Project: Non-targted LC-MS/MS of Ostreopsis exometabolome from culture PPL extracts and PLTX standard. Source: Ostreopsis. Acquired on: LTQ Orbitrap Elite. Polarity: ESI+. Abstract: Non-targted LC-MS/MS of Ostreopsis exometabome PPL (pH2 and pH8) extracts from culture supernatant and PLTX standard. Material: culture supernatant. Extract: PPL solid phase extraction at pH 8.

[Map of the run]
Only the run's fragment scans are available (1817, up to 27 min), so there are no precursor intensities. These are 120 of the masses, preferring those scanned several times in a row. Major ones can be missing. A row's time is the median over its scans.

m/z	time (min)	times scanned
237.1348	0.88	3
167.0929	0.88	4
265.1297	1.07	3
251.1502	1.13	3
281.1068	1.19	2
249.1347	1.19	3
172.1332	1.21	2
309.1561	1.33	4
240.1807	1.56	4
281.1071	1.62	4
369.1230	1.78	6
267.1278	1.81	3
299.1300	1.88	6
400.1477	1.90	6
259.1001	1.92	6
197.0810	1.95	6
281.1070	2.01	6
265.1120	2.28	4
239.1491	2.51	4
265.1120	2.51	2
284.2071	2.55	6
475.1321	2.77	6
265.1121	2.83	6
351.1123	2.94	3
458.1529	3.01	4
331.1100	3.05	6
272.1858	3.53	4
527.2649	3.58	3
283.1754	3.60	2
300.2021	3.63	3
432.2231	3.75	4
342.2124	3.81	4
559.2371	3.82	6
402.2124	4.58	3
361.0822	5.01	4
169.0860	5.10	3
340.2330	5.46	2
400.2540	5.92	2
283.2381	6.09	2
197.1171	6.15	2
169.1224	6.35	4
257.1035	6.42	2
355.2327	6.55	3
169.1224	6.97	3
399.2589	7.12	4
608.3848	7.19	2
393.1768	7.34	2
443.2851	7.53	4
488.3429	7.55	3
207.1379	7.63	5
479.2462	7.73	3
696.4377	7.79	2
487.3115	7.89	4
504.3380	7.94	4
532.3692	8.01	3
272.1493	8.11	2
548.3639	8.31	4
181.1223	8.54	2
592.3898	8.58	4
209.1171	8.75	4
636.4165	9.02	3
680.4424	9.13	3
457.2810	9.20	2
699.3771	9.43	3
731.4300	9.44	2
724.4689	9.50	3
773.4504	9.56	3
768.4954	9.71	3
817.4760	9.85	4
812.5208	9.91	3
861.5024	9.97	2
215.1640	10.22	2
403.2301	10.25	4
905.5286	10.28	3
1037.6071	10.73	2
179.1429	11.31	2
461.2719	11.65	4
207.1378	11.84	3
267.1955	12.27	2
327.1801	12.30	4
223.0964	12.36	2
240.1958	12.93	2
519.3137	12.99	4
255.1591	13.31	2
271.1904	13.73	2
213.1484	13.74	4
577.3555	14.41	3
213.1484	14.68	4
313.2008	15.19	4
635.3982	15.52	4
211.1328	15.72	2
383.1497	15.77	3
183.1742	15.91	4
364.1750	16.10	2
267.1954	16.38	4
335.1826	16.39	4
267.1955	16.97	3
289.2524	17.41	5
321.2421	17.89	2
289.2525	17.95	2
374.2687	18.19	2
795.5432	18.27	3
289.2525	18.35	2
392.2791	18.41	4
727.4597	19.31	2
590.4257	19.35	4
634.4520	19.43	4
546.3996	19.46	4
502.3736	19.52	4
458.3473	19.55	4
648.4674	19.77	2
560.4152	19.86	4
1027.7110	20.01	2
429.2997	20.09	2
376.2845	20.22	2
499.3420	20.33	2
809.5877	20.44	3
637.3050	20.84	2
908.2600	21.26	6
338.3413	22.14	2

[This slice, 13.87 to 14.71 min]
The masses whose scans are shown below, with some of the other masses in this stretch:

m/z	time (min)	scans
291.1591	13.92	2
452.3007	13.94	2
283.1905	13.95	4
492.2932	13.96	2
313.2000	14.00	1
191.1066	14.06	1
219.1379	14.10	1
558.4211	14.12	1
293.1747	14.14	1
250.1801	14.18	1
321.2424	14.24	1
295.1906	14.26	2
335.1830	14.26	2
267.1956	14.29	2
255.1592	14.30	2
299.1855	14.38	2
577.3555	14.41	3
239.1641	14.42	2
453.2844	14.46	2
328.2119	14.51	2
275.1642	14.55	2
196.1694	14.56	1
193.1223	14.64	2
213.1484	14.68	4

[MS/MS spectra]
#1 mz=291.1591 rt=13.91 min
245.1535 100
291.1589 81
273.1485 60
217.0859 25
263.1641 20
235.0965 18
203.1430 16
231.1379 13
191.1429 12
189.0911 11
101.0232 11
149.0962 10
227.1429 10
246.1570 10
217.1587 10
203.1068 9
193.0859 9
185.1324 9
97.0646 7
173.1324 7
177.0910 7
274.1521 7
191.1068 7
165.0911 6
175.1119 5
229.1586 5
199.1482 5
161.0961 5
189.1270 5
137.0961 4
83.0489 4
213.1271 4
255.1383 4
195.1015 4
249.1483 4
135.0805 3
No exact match. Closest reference: Terrecyclic Acid, C=C1C(=O)CC2C3CCC(C(=O)O)C12CC3(C)C ([M+H]+ 249.1485), shifted by +42.0106 (+C2H2O). 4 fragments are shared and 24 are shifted. So [M+H]+ of C17H22O4. Suggests an acetyl group added. The formula is firmer than the structure.
Peak assignments:
135.0805 C9H11O+
137.0961 C9H13O+
149.0962 C10H13O+
161.0961 C11H13O+
165.0911 C10H13O2+
175.1119 C12H15O+
177.0910 C11H13O2+
185.1324 C14H17+
189.0911 C12H13O2+
189.1270 C13H17O+
193.0859 C11H13O3+ (loss of C6H10O)
195.1015 C11H15O3+ (loss of C6H8O)
203.1068 C13H15O2+ (loss of C4H8O2)
203.1430 C14H19O+ (loss of C3H4O3)
213.1271 C15H17O+ (loss of C2H6O3)
217.0859 C13H13O3+ (loss of C4H10O)
217.1587 C15H21O+ (loss of C2H2O3)
227.1429 C16H19O+ (loss of CH2O2 + H2O)
229.1586 C16H21O+ (loss of CH2O3)
231.1379 C15H19O2+ (loss of C2H4O2)
235.0965 C13H15O4+ (loss of C4H8)
245.1535 C16H21O2+ (loss of CH2O2)
249.1483 C15H21O3+ (loss of C2H2O)
255.1383 C17H19O2+ (loss of 2 H2O)
263.1641 C16H23O3+ (loss of CO)
273.1485 C17H21O3+ (loss of H2O)
291.1589 C17H23O4+ precursor

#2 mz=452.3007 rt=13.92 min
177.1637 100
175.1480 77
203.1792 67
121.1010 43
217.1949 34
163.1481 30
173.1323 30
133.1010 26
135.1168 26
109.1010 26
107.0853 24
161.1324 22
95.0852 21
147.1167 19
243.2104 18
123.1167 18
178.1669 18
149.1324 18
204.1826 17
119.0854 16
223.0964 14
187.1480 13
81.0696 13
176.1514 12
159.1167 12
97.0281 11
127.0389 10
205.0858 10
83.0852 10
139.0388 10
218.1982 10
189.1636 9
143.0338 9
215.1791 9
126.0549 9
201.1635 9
Composition C25H42NO6+; not identified further. Confidence 1.00.
Peak assignments:
81.0696 C6H9+
83.0852 C6H11+
95.0852 C7H11+
97.0281 C5H5O2+
107.0853 C8H11+
109.1010 C8H13+
119.0854 C9H11+
121.1010 C9H13+
123.1167 C9H15+
127.0389 C6H7O3+
133.1010 C10H13+
135.1168 C10H15+
139.0388 C7H7O3+
143.0338 C6H7O4+
147.1167 C11H15+
149.1324 C11H17+
159.1167 C12H15+
161.1324 C12H17+
163.1481 C12H19+
173.1323 C13H17+
175.1480 C13H19+
177.1637 C13H21+
187.1480 C14H19+
189.1636 C14H21+
201.1635 C15H21+
203.1792 C15H23+
205.0858 C12H13O3+
215.1791 C16H23+
217.1949 C16H25+
223.0964 C12H15O4+
243.2104 C18H27+

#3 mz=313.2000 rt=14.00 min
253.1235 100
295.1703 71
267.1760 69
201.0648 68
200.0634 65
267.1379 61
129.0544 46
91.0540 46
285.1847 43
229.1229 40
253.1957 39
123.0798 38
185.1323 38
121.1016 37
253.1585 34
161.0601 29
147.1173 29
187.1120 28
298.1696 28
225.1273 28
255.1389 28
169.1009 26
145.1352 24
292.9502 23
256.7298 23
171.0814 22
Low-mass fragments fit 169.1009 C13H13+, 129.0544 C6H9O3+, 123.0798 C8H11O+, 91.0540 C7H7+. Possible markers: 91.0540 (benzyl or tropylium).

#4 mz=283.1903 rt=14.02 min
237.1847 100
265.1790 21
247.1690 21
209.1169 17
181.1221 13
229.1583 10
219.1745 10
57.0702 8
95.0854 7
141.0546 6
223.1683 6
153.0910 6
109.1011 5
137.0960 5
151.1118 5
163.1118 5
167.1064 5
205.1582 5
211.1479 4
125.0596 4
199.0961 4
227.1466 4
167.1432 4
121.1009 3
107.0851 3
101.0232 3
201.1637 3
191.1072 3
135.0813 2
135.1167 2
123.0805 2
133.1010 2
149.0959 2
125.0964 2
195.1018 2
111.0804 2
Ion C16H27O4+, likely [M+H]+ of C16H26O4; structure open. Confidence 0.95.
Peak assignments:
57.0702 C4H9+
95.0854 C7H11+
109.1011 C8H13+
125.0596 C7H9O2+
137.0960 C9H13O+
141.0546 C7H9O3+
151.1118 C10H15O+
153.0910 C9H13O2+
163.1118 C11H15O+
167.1064 C10H15O2+
181.1221 C11H17O2+
199.0961 C10H15O4+ (loss of C6H12)
205.1582 C14H21O+ (loss of C2H6O3)
209.1169 C12H17O3+ (loss of C4H10O)
211.1479 C16H19+
219.1745 C15H23O+ (loss of CH2O2 + H2O)
223.1683 C14H23O2+ (loss of C2H4O2)
229.1583 C16H21O+ (loss of 3 H2O)
237.1847 C15H25O2+ (loss of CH2O2)
247.1690 C16H23O2+ (loss of 2 H2O)
265.1790 C16H25O3+ (loss of H2O)

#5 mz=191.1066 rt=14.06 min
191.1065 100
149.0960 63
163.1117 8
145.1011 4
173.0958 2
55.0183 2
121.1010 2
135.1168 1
Composition C12H15O2+; not identified further. Confidence 1.00.
Peak assignments:
145.1011 C11H13+ (loss of CH2O2)
149.0960 C10H13O+ (loss of C2H2O)
163.1117 C11H15O+ (loss of CO)
191.1065 C12H15O2+ precursor

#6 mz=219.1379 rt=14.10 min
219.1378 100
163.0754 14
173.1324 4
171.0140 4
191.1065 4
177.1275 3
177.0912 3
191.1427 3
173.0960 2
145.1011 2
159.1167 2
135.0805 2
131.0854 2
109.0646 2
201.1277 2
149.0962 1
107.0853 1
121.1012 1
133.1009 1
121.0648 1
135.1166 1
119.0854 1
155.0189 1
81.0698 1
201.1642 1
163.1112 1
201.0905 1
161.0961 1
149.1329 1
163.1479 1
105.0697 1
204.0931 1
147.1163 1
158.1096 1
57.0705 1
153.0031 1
Composition C14H19O2+; not identified further. Confidence 1.00.
Peak assignments:
57.0705 C4H9+
81.0698 C6H9+
105.0697 C8H9+
107.0853 C8H11+
109.0646 C7H9O+
119.0854 C9H11+
121.0648 C8H9O+ (loss of C6H10O)
121.1012 C9H13+ (loss of C5H6O2)
131.0854 C10H11+ (loss of C4H8O2)
133.1009 C10H13+ (loss of C4H6O2)
135.0805 C9H11O+ (loss of C5H8O)
135.1166 C10H15+ (loss of C4H4O2)
145.1011 C11H13+ (loss of C3H6O2)
147.1163 C11H15+ (loss of C3H4O2)
149.0962 C10H13O+ (loss of C4H6O)
149.1329 C11H17+ (loss of C3H2O2)
159.1167 C12H15+ (loss of C2H4O2)
161.0961 C11H13O+ (loss of C3H6O)
163.0754 C10H11O2+ (loss of C4H8)
163.1112 C11H15O+ (loss of C3H4O)
163.1479 C12H19+ (loss of C2O2)
173.0960 C12H13O+ (loss of C2H6O)
173.1324 C13H17+ (loss of CH2O2)
177.0912 C11H13O2+ (loss of C3H6)
177.1275 C12H17O+ (loss of C2H2O)
191.1065 C12H15O2+ (loss of C2H4)
191.1427 C13H19O+ (loss of CO)
201.1277 C14H17O+ (loss of H2O)
219.1378 C14H19O2+ precursor

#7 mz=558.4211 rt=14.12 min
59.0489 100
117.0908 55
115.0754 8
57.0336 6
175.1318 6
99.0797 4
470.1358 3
Best structure, with high confidence: PPG (9), CC(O)COC(C)COC(C)COC(C)COC(C)COC(C)COC(C)COC(C)COC(C)CO (C27H56O10, [M+NH4]+). Confidence 0.97. Class: Organooxygen compounds.
Possible structures for C27H56O10 [M+NH4]+ (probability):
PPG (9), CC(O)COC(C)COC(C)COC(C)COC(C)COC(C)COC(C)COC(C)COC(C)CO, p=97%
not listed, p=3%
Peak assignments:
57.0336 C3H5O+
59.0489 C3H7O+
99.0797 C6H11O+
115.0754 C6H11O2+
117.0908 C6H13O2+
175.1318 C9H19O3+

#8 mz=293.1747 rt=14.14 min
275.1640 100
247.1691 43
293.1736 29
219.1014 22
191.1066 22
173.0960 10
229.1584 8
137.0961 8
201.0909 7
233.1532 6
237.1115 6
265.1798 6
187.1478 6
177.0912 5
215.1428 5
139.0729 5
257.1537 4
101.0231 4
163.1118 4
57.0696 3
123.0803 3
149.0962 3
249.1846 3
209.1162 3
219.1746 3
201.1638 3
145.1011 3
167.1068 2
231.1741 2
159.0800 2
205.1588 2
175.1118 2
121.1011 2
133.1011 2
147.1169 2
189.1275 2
Composition C17H25O4+; not identified further. Confidence 1.00.
Peak assignments:
101.0231 C4H5O3+
137.0961 C9H13O+
173.0960 C12H13O+
177.0912 C11H13O2+
187.1478 C14H19+
191.1066 C12H15O2+
215.1428 C15H19O+ (loss of C2H6O3)
219.1014 C13H15O3+ (loss of C4H10O)
229.1584 C16H21O+ (loss of CH2O2 + H2O)
233.1532 C15H21O2+ (loss of C2H4O2)
237.1115 C13H17O4+ (loss of C4H8)
247.1691 C16H23O2+ (loss of CH2O2)
257.1537 C17H21O2+ (loss of 2 H2O)
265.1798 C16H25O3+ (loss of CO)
275.1640 C17H23O3+ (loss of H2O)
293.1736 C17H25O4+ precursor

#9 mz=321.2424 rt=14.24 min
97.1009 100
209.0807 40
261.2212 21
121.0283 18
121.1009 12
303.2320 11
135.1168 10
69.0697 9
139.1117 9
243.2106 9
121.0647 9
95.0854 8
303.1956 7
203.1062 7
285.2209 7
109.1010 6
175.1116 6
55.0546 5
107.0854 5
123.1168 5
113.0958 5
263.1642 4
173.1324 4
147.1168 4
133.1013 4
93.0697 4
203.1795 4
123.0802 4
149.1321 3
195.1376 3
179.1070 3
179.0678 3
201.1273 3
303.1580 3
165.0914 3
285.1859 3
Ion C20H33O3+, likely [M+H]+ of C20H32O3; structure open. Confidence 0.71.
Peak assignments:
55.0546 C4H7+
69.0697 C5H9+
95.0854 C7H11+
97.1009 C7H13+
107.0854 C8H11+
109.1010 C8H13+
113.0958 C7H13O+
121.0283 C7H5O2+
121.0647 C8H9O+
121.1009 C9H13+
123.1168 C9H15+
135.1168 C10H15+
139.1117 C9H15O+
173.1324 C13H17+
175.1116 C12H15O+
243.2106 C18H27+ (loss of C2H6O3)
261.2212 C18H29O+ (loss of C2H4O2)
263.1642 C16H23O3+ (loss of C4H10)
285.2209 C20H29O+ (loss of 2 H2O)
303.2320 C20H31O2+ (loss of H2O)

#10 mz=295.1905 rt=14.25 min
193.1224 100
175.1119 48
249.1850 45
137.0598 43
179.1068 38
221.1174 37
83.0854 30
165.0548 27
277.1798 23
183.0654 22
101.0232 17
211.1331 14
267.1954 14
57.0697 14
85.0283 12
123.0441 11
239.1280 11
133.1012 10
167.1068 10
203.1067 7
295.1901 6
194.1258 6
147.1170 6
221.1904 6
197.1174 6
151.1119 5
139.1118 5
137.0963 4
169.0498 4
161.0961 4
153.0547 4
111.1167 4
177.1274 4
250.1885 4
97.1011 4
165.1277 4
Composition C17H27O4+; not identified further. Confidence 0.99.
Peak assignments:
57.0697 C4H9+
83.0854 C6H11+
85.0283 C4H5O2+
101.0232 C4H5O3+
123.0441 C7H7O2+
133.1012 C10H13+
137.0598 C8H9O2+
137.0963 C9H13O+
139.1118 C9H15O+
147.1170 C11H15+
151.1119 C10H15O+
153.0547 C8H9O3+
161.0961 C11H13O+
165.0548 C9H9O3+
167.1068 C10H15O2+
169.0498 C8H9O4+
175.1119 C12H15O+
179.1068 C11H15O2+
183.0654 C9H11O4+
193.1224 C12H17O2+
197.1174 C11H17O3+ (loss of C6H10O)
211.1331 C12H19O3+ (loss of C5H8O)
221.1174 C13H17O3+ (loss of C4H10O)
221.1904 C15H25O+ (loss of C2H2O3)
239.1280 C13H19O4+ (loss of C4H8)
249.1850 C16H25O2+ (loss of CH2O2)
267.1954 C16H27O3+ (loss of CO)
277.1798 C17H25O3+ (loss of H2O)
295.1901 C17H27O4+ precursor

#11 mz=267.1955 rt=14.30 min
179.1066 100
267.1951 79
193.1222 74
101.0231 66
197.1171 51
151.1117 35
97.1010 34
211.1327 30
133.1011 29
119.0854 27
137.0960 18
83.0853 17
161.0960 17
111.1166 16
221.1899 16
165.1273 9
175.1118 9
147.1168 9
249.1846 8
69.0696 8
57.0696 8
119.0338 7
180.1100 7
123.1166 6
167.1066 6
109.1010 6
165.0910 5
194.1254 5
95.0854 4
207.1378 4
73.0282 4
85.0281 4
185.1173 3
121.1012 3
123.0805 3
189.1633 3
Composition C16H27O3+; not identified further. Confidence 1.00.
Peak assignments:
57.0696 C4H9+
69.0696 C5H9+
83.0853 C6H11+
95.0854 C7H11+
97.1010 C7H13+
101.0231 C4H5O3+
109.1010 C8H13+
111.1166 C8H15+
119.0854 C9H11+
123.1166 C9H15+
133.1011 C10H13+
137.0960 C9H13O+
147.1168 C11H15+
151.1117 C10H15O+
165.0910 C10H13O2+
165.1273 C11H17O+
167.1066 C10H15O2+
179.1066 C11H15O2+ (loss of C5H12O)
193.1222 C12H17O2+ (loss of C4H10O)
197.1171 C11H17O3+ (loss of C5H10)
207.1378 C13H19O2+ (loss of C3H8O)
211.1327 C12H19O3+ (loss of C4H8)
221.1899 C15H25O+ (loss of CH2O2)
249.1846 C16H25O2+ (loss of H2O)
267.1951 C16H27O3+ precursor

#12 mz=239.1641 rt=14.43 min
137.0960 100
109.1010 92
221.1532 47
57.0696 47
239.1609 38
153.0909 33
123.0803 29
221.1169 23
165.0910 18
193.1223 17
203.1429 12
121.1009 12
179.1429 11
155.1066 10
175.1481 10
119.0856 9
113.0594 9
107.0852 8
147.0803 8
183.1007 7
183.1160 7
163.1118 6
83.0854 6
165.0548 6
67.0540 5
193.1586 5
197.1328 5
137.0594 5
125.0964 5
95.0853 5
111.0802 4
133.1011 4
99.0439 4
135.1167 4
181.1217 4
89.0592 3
Composition C14H23O3+; not identified further. Confidence 1.00.
Peak assignments:
57.0696 C4H9+
67.0540 C5H7+
83.0854 C6H11+
95.0853 C7H11+
99.0439 C5H7O2+
107.0852 C8H11+
109.1010 C8H13+
111.0802 C7H11O+
113.0594 C6H9O2+
119.0856 C9H11+
121.1009 C9H13+
123.0803 C8H11O+
125.0964 C8H13O+
133.1011 C10H13+
137.0594 C8H9O2+
137.0960 C9H13O+
153.0909 C9H13O2+ (loss of C5H10O)
155.1066 C9H15O2+ (loss of C5H8O)
163.1118 C11H15O+ (loss of C3H8O2)
165.0910 C10H13O2+ (loss of C4H10O)
175.1481 C13H19+ (loss of CH2O2 + H2O)
179.1429 C12H19O+ (loss of C2H4O2)
183.1007 C10H15O3+ (loss of C4H8)
193.1223 C12H17O2+ (loss of C2H6O)
193.1586 C13H21O+ (loss of CH2O2)
203.1429 C14H19O+ (loss of 2 H2O)
221.1532 C14H21O2+ (loss of H2O)

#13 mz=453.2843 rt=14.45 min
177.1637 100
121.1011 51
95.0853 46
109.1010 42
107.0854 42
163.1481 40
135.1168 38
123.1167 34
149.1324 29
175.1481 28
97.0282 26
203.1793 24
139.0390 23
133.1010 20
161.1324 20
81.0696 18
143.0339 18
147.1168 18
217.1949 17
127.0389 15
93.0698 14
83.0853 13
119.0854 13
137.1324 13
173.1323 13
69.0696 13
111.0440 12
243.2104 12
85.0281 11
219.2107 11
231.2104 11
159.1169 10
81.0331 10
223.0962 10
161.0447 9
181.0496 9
Composition C25H41O7+; not identified further. Confidence 0.93.
Peak assignments:
69.0696 C5H9+
81.0331 C5H5O+
81.0696 C6H9+
83.0853 C6H11+
85.0281 C4H5O2+
93.0698 C7H9+
95.0853 C7H11+
97.0282 C5H5O2+
107.0854 C8H11+
109.1010 C8H13+
111.0440 C6H7O2+
119.0854 C9H11+
121.1011 C9H13+
123.1167 C9H15+
127.0389 C6H7O3+
133.1010 C10H13+
135.1168 C10H15+
137.1324 C10H17+
139.0390 C7H7O3+
143.0339 C6H7O4+
147.1168 C11H15+
149.1324 C11H17+
159.1169 C12H15+
161.0447 C6H9O5+
161.1324 C12H17+
163.1481 C12H19+
173.1323 C13H17+
175.1481 C13H19+
177.1637 C13H21+
181.0496 C9H9O4+
203.1793 C15H23+
217.1949 C16H25+
219.2107 C16H27+
223.0962 C12H15O4+
231.2104 C17H27+
243.2104 C18H27+

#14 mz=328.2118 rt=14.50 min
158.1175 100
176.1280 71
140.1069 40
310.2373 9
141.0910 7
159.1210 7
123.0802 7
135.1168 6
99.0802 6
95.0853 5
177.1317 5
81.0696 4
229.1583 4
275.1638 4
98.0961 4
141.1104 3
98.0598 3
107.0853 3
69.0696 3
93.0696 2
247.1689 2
Composition C17H30NO5+; not identified further. Confidence 0.96.
Peak assignments:
95.0853 C7H11+
99.0802 C6H11O+
123.0802 C8H11O+
135.1168 C10H15+
140.1069 C8H14NO+
141.0910 C8H13O2+
158.1175 C8H16NO2+
176.1280 C8H18NO3+

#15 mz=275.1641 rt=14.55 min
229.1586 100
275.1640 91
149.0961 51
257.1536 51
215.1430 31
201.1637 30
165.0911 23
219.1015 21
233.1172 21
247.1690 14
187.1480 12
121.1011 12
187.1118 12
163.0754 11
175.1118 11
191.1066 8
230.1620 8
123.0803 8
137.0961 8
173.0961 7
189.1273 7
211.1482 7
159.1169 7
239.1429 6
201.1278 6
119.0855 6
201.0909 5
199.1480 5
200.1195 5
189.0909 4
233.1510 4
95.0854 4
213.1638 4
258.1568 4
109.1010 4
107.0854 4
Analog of Terrecyclic Acid (C=C1C(=O)CC2C3CCC(C(=O)O)C12CC3(C)C); mass difference +26.0157, +C2H2. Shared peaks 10, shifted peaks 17. Likely C17H22O3, observed as [M+H]+. The scaffold is a hypothesis.
Peak assignments:
95.0854 C7H11+
107.0854 C8H11+
119.0855 C9H11+
121.1011 C9H13+
123.0803 C8H11O+
149.0961 C10H13O+
159.1169 C12H15+
165.0911 C10H13O2+
173.0961 C12H13O+
175.1118 C12H15O+
187.1118 C13H15O+ (loss of C4H8O2)
187.1480 C14H19+ (loss of C3H4O3)
189.1273 C13H17O+ (loss of C4H6O2)
191.1066 C12H15O2+ (loss of C5H8O)
201.0909 C13H13O2+ (loss of C4H10O)
201.1278 C14H17O+ (loss of C3H6O2)
201.1637 C15H21+ (loss of C2H2O3)
211.1482 C16H19+ (loss of CH2O2 + H2O)
213.1638 C16H21+ (loss of CH2O3)
215.1430 C15H19O+ (loss of C2H4O2)
219.1015 C13H15O3+ (loss of C4H8)
229.1586 C16H21O+ (loss of CH2O2)
239.1429 C17H19O+ (loss of 2 H2O)
247.1690 C16H23O2+ (loss of CO)
257.1536 C17H21O2+ (loss of H2O)
275.1640 C17H23O3+ precursor

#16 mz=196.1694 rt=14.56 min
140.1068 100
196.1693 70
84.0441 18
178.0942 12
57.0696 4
Ion C12H22NO+, likely [M+H]+ of C12H21NO; structure open. Confidence 0.93.
Peak assignments:
84.0441 C4H6NO+
140.1068 C8H14NO+ (loss of C4H8)
196.1693 C12H22NO+ precursor

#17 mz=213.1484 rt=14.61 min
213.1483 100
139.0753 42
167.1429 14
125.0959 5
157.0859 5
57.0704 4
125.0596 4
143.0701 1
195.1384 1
Composition C12H21O3+; not identified further. Confidence 1.00.
Peak assignments:
57.0704 C4H9+
125.0596 C7H9O2+ (loss of C5H12O)
125.0959 C8H13O+ (loss of C4H8O2)
139.0753 C8H11O2+ (loss of C4H10O)
157.0859 C8H13O3+ (loss of C4H8)
167.1429 C11H19O+ (loss of CH2O2)
213.1483 C12H21O3+ precursor

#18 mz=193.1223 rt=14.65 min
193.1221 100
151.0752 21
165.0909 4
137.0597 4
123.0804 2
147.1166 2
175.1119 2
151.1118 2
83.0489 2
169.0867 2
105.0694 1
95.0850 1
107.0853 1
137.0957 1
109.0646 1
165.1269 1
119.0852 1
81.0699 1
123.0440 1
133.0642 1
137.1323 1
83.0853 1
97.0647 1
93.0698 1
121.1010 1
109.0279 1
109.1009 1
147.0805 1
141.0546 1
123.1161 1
Composition C12H17O2+; not identified further. Confidence 1.00.
Peak assignments:
81.0699 C6H9+
83.0489 C5H7O+
95.0850 C7H11+ (loss of C5H6O2)
105.0694 C8H9+ (loss of C4H8O2)
107.0853 C8H11+ (loss of C4H6O2)
109.0646 C7H9O+ (loss of C5H8O)
119.0852 C9H11+ (loss of C3H6O2)
123.0804 C8H11O+ (loss of C4H6O)
137.0597 C8H9O2+ (loss of C4H8)
137.0957 C9H13O+ (loss of C3H4O)
147.1166 C11H15+ (loss of CH2O2)
151.0752 C9H11O2+ (loss of C3H6)
151.1118 C10H15O+ (loss of C2H2O)
165.0909 C10H13O2+ (loss of C2H4)
165.1269 C11H17O+ (loss of CO)
175.1119 C12H15O+ (loss of H2O)
193.1221 C12H17O2+ precursor

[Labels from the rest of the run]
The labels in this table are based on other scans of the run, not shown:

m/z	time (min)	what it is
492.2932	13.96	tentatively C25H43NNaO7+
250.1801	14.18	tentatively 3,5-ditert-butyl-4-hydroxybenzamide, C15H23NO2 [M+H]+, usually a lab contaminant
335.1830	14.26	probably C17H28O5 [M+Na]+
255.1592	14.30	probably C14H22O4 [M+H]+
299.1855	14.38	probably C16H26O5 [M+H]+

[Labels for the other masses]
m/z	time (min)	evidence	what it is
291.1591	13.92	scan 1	probably C17H22O4 [M+H]+
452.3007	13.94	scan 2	C25H42NO6+
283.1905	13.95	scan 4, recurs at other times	probably C16H26O4 [M+H]+ (perhaps background, or a peak's tail)
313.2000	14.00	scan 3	not assigned
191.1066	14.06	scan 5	C12H15O2+
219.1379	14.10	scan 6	C14H19O2+
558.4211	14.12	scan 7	PPG (9), C27H56O10 [M+NH4]+, usually a lab contaminant
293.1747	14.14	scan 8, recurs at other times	C17H25O4+ (perhaps background, or a peak's tail)
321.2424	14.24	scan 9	probably C20H32O3 [M+H]+
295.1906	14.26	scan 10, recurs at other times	C17H27O4+ (perhaps background, or a peak's tail)
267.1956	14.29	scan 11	C16H27O3+
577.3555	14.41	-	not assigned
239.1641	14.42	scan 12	C14H23O3+
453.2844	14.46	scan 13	C25H41O7+
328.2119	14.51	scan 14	C17H30NO5+
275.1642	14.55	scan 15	probably C17H22O3 [M+H]+
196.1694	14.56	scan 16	probably C12H21NO [M+H]+
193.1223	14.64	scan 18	C12H17O2+
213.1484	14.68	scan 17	C12H21O3+